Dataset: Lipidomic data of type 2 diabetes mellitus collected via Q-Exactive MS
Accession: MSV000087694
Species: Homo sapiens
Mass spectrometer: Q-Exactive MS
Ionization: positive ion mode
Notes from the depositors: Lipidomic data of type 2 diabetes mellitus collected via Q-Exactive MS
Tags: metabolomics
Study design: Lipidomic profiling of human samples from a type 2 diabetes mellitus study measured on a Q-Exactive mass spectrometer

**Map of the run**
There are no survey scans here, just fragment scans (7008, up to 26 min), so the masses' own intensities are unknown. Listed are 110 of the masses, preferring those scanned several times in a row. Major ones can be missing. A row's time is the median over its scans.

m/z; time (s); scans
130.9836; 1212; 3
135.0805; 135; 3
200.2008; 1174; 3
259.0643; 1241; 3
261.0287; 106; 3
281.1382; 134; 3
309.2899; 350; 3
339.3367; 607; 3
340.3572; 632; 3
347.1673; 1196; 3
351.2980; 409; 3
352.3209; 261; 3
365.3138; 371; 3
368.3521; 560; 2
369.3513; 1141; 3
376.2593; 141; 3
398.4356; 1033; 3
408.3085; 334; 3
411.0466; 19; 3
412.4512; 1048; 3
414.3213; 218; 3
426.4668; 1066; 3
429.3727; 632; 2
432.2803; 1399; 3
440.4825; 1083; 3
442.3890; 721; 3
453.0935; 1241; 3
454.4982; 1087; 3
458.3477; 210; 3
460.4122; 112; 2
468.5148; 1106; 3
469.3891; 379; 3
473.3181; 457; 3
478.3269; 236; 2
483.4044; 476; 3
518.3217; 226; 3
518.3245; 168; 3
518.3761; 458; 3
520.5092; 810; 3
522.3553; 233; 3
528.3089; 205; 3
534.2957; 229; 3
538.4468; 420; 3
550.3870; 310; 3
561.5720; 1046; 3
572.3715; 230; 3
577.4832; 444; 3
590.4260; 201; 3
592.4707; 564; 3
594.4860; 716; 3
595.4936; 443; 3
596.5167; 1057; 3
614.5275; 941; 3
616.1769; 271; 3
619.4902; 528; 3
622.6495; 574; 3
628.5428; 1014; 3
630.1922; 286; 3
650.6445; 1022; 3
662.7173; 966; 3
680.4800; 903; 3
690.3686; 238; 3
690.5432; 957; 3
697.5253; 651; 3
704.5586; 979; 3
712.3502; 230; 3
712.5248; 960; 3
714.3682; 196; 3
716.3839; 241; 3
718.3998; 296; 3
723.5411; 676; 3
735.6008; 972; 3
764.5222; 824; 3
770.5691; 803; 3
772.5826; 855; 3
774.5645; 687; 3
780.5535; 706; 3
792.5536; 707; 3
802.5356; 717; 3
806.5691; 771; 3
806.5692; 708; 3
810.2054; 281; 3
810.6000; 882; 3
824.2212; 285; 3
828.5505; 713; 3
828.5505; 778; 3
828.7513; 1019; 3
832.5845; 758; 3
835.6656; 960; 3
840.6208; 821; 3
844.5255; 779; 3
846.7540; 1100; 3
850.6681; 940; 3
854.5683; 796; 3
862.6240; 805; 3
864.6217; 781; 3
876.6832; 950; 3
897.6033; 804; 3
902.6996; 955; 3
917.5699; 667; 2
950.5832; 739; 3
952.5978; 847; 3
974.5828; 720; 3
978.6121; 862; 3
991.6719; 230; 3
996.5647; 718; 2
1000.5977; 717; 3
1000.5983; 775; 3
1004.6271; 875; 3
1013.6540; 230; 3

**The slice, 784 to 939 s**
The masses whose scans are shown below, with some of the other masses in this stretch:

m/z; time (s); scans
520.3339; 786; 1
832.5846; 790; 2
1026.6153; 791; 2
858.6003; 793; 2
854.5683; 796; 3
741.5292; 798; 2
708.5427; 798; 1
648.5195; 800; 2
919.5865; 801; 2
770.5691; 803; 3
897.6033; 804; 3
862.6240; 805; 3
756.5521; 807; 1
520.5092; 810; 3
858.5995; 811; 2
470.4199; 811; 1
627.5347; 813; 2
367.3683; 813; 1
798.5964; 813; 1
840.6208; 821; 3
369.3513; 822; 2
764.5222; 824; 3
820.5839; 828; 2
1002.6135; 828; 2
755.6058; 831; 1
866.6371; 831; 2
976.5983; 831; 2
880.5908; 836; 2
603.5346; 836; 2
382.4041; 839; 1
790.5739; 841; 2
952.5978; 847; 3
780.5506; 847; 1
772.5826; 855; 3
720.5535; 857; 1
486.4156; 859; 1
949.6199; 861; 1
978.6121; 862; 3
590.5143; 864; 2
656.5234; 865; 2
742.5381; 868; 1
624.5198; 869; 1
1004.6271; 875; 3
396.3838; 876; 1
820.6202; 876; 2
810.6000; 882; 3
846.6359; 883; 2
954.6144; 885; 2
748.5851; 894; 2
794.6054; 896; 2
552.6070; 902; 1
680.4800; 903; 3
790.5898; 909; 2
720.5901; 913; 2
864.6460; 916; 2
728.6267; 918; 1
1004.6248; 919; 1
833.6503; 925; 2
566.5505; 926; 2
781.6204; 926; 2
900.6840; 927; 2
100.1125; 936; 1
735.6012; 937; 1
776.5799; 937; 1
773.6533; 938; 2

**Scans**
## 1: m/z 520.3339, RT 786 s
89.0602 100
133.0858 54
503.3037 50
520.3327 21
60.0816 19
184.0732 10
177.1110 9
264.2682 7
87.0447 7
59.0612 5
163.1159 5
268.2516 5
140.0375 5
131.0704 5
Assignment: Likely undecaethylene glycol, OCCOCCOCCOCCOCCOCCOCCOCCOCCOCCOCCO (C22H46O12, [M+NH4]+). Likely class: Organooxygen compounds.
Ranked candidates for C22H46O12 [M+NH4]+: undecaethylene glycol, OCCOCCOCCOCCOCCOCCOCCOCCOCCOCCOCCO: 0.83 | none of these: 0.17
Fragment ions: 87.0447 = C4H7O2+ | 89.0602 = C4H9O2+ (*CCOCCO) | 131.0704 = C6H11O3+ | 133.0858 = C6H13O3+ (*CCOCCOCCO) | 520.3327 = C22H50NO12+ (precursor)

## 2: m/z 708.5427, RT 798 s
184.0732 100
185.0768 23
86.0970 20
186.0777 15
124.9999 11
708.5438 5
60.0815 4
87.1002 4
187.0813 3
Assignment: Tentatively the lipid PC 30:0 (C38H76NO8P, [M+H]+). What was isolated is the M+2 isotope of that ion.

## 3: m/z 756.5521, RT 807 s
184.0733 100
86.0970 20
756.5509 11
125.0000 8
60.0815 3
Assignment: Lipid PC 34:3 (C42H78NO8P, [M+H]+); chains and positions are not fixed.
Fragment ions: 86.0970 = C5H12N+ | 125.0000 = C2H6O4P+ | 184.0733 = C5H15NO4P+ | 756.5509 = C42H79NO8P+ (precursor)

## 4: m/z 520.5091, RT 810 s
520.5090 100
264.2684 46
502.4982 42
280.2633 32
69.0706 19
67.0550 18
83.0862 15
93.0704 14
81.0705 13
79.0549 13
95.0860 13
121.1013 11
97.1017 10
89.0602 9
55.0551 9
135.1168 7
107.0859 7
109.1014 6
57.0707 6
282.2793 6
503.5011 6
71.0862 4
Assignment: The ion is C34H66NO2+.
Fragment ions: 55.0551 = C4H7+ | 57.0707 = C4H9+ | 67.0550 = C5H7+ | 69.0706 = C5H9+ | 71.0862 = C5H11+ | 79.0549 = C6H7+ | 81.0705 = C6H9+ | 83.0862 = C6H11+ | 93.0704 = C7H9+ | 95.0860 = C7H11+ | 97.1017 = C7H13+ | 107.0859 = C8H11+ | 109.1014 = C8H13+ | 121.1013 = C9H13+ | 135.1168 = C10H15+ | 264.2684 = C18H34N+ | 282.2793 = C18H36NO+ | 502.4982 = C34H64NO+ loss of H2O | 520.5090 = C34H66NO2+ (precursor)

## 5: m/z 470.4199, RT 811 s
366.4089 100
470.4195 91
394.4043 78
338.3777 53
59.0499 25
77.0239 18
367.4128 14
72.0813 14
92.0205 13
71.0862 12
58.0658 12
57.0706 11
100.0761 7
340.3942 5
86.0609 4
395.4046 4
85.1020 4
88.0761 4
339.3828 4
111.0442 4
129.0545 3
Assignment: The ion is C28H56NO4+.

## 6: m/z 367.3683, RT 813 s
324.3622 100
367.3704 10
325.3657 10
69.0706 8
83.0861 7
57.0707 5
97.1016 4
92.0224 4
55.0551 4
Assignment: C23H47N2O+; most likely C23H46N2O as [M+H]+. No structure assigned.

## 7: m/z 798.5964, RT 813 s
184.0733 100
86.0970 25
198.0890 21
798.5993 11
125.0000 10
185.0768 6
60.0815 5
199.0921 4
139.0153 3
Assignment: Tentative composition C45H85NO8P+.
Fragment ions: 60.0815 = C3H10N+ | 86.0970 = C5H12N+ | 125.0000 = C2H6O4P+ | 184.0733 = C5H15NO4P+ | 198.0890 = C6H17NO4P+ | 798.5993 = C45H85NO8P+ (precursor)

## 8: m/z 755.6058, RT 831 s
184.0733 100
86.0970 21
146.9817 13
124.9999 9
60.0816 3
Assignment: Lipid SM 38:3;O2 (C43H83N2O6P, [M+H]+); chains and positions are not fixed.
Fragment ions: 86.0970 = C5H12N+ | 124.9999 = C2H6O4P+ | 184.0733 = C5H15NO4P+

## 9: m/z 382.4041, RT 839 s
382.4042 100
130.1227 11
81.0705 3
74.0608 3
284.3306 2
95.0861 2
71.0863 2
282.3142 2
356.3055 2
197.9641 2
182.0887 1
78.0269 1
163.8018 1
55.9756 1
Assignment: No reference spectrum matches. Ranked ion formulas (unconfirmed): C25H52NO+ 0.88. Top candidate: [M+H]+ of C25H51NO. If C25H52NO+: assigned product ions: 130.1227 C7H16NO+, 95.0861 C7H11+, 81.0705 C6H9+, 74.0608 C3H8NO+, 71.0863 C5H11+.

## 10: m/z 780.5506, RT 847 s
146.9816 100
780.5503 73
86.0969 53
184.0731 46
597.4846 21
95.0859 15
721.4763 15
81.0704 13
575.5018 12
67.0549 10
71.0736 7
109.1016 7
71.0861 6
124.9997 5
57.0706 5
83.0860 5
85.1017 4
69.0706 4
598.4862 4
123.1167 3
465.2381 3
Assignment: C42H80NNaO8P+; most likely C42H80NO8P as [M+Na]+. No structure assigned. Likely class: Glycerophospholipids.
Fragment ions: 57.0706 = C4H9+ | 67.0549 = C5H7+ | 71.0861 = C5H11+ | 81.0704 = C6H9+ | 83.0860 = C6H11+ | 85.1017 = C6H13+ | 86.0969 = C5H12N+ | 95.0859 = C7H11+ | 109.1016 = C8H13+ | 146.9816 = C2H5NaO4P+ | 575.5018 = C35H68NaO4+ | 780.5503 = C42H80NNaO8P+ (precursor)

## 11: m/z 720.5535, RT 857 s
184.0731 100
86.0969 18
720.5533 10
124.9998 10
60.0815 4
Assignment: Level 3: PC 31:0 | C39H78NO8P | [M+H]+.
Fragment ions: 86.0969 = C5H12N+ | 124.9998 = C2H6O4P+ | 184.0731 = C5H15NO4P+ | 720.5533 = C39H79NO8P+ (precursor)

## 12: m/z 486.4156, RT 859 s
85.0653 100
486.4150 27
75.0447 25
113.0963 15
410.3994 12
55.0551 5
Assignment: Tentative composition C28H56NO5+.
Fragment ions: 55.0551 = C4H7+ | 75.0447 = C3H7O2+ | 85.0653 = C5H9O+ | 113.0963 = C7H13O+ | 410.3994 = C26H52NO2+ loss of C2H4O3 | 486.4150 = C28H56NO5+ (precursor)

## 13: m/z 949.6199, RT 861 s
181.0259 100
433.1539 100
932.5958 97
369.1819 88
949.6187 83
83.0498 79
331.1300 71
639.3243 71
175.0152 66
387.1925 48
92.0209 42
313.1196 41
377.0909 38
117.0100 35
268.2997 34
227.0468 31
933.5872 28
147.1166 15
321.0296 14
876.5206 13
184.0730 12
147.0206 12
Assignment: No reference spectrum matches. No confident formula. Losses from the precursor: NH3 to 932.5958. Low-mass fragments fit 83.0498 C5H7O+.

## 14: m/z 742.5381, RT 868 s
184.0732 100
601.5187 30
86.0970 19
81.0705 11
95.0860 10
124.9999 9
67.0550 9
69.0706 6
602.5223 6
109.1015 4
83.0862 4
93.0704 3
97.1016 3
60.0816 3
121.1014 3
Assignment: The ion is C41H77NO8P+.
Fragment ions: 67.0550 = C5H7+ | 69.0706 = C5H9+ | 81.0705 = C6H9+ | 83.0862 = C6H11+ | 86.0970 = C5H12N+ | 95.0860 = C7H11+ | 109.1015 = C8H13+ | 124.9999 = C2H6O4P+ | 184.0732 = C5H15NO4P+

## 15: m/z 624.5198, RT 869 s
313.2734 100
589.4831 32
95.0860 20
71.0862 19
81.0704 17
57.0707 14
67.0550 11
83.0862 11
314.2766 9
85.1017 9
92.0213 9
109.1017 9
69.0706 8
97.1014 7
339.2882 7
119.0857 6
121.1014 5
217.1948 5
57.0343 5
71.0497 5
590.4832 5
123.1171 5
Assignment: The ion is C37H70NO6+.
Fragment ions: 57.0343 = C3H5O+ | 57.0707 = C4H9+ | 67.0550 = C5H7+ | 69.0706 = C5H9+ | 71.0497 = C4H7O+ | 71.0862 = C5H11+ | 81.0704 = C6H9+ | 83.0862 = C6H11+ | 85.1017 = C6H13+ | 95.0860 = C7H11+ | 97.1014 = C7H13+ | 109.1017 = C8H13+ | 119.0857 = C9H11+ | 121.1014 = C9H13+ | 123.1171 = C9H15+ | 217.1948 = C16H25+ | 589.4831 = C37H65O5+ loss of H2O + NH3

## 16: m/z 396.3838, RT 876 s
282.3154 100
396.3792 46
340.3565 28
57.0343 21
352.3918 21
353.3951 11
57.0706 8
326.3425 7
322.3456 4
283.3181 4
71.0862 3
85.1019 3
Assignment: The ion is C25H50NO2+.
Fragment ions: 57.0343 = C3H5O+ | 57.0706 = C4H9+ | 282.3154 = C19H40N+ | 326.3425 = C21H44NO+ loss of C4H6O

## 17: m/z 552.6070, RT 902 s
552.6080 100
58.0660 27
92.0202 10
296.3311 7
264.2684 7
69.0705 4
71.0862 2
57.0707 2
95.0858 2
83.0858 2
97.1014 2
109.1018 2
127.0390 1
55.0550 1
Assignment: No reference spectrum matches. No confident formula. Low-mass fragments fit 127.0390 C6H7O3+, 109.1018 C8H13+, 97.1014 C7H13+, 95.0858 C7H11+, 83.0858 C6H11+, 71.0862 C5H11+, 69.0705 C5H9+.

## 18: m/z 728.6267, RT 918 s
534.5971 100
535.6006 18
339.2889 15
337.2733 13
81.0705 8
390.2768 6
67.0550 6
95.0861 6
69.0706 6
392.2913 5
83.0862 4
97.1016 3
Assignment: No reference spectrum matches. No confident formula. Low-mass fragments fit 95.0861 C7H11+, 81.0705 C6H9+, 69.0706 C5H9+.

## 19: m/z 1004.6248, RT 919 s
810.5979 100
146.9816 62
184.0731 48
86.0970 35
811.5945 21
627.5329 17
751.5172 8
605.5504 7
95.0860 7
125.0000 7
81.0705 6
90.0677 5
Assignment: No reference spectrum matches. No confident formula. Low-mass fragments fit 95.0860 C7H11+, 86.0970 C5H12N+, 81.0705 C6H9+.

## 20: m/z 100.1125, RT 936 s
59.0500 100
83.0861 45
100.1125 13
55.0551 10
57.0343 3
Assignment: The ion is C6H14N+. Some main peaks are unassigned, so the spectrum may be mixed.

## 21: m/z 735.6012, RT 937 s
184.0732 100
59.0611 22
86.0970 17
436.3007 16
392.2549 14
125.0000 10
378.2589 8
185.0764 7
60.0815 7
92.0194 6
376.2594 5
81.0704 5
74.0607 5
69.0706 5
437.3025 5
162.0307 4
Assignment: Tentatively the lipid PC O-32:1 (C40H80NO7P, [M+NH4]+).
Fragment ions: 59.0611 = C2H7N2+ | 60.0815 = C3H10N+ | 69.0706 = C5H9+ | 74.0607 = C3H8NO+ | 81.0704 = C6H9+ | 86.0970 = C5H12N+ | 125.0000 = C2H6O4P+ | 184.0732 = C5H15NO4P+

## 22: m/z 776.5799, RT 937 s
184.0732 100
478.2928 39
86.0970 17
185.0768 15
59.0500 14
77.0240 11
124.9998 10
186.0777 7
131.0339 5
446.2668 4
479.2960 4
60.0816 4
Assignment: C42H83NO9P+; most likely C42H82NO9P as [M+H]+. No structure assigned. Likely class: Glycerophospholipids.
Fragment ions: 59.0500 = C3H7O+ | 77.0240 = C2H5O3+ | 86.0970 = C5H12N+ | 124.9998 = C2H6O4P+ | 131.0339 = C5H7O4+ | 184.0732 = C5H15NO4P+ | 446.2668 = C22H41NO6P+ | 478.2928 = C23H45NO7P+

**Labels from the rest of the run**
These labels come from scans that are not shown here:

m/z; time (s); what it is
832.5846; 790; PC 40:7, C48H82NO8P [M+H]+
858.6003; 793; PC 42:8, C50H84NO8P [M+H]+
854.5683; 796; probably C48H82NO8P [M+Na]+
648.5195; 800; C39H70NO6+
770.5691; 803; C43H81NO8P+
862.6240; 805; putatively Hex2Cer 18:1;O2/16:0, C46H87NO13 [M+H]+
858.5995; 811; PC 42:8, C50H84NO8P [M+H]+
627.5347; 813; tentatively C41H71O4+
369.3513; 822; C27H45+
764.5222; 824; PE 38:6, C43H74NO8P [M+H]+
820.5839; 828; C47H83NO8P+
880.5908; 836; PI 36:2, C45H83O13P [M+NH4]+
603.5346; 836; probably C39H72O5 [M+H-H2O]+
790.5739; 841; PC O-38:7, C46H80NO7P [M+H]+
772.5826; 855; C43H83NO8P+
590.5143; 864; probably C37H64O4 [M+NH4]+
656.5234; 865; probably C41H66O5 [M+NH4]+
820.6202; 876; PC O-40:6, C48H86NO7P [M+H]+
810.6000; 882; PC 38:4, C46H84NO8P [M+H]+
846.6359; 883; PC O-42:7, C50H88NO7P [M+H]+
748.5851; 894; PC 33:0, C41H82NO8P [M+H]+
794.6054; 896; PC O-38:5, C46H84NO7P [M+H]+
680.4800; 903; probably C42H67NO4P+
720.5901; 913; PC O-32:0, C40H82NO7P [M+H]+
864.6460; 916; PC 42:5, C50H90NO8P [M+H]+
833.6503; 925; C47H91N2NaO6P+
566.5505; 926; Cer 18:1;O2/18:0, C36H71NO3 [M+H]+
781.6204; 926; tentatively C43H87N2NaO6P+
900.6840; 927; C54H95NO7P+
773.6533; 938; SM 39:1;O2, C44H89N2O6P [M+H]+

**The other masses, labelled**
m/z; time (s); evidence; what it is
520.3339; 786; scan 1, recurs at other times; likely undecaethylene glycol, C22H46O12 [M+NH4]+, usually a lab contaminant (perhaps background, or a peak's tail)
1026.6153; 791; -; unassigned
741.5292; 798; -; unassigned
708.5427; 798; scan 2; perhaps an isotope peak of C38H77NO8P+
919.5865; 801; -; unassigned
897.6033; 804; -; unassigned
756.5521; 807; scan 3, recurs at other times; PC 34:3, C42H78NO8P [M+H]+ (perhaps background, or a peak's tail)
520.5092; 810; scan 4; C34H66NO2+
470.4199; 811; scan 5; probably C28H56NO4+
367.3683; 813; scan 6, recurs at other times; probably C23H46N2O [M+H]+ (perhaps background, or a peak's tail)
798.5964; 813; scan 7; tentatively C45H85NO8P+
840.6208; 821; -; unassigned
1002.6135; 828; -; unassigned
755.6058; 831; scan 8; SM 38:3;O2, C43H83N2O6P [M+H]+
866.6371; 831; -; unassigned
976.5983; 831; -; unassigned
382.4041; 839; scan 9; unassigned
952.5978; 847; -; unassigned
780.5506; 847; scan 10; probably C42H80NO8P [M+Na]+
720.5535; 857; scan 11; PC 31:0, C39H78NO8P [M+H]+
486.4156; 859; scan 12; tentatively C28H56NO5+
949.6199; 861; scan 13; unassigned
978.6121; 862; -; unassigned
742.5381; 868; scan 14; C41H77NO8P+
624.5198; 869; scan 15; C37H70NO6+
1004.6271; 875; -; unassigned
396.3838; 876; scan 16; C25H50NO2+
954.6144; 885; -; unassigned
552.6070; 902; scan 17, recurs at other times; unassigned (perhaps background, or a peak's tail)
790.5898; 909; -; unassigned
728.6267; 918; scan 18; unassigned
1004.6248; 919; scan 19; unassigned
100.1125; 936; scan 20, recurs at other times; probably C6H14N+ (the spectrum may be mixed) (perhaps background, or a peak's tail)
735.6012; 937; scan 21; tentatively PC O-32:1, C40H80NO7P [M+NH4]+
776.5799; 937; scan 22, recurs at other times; probably C42H82NO9P [M+H]+ (perhaps background, or a peak's tail)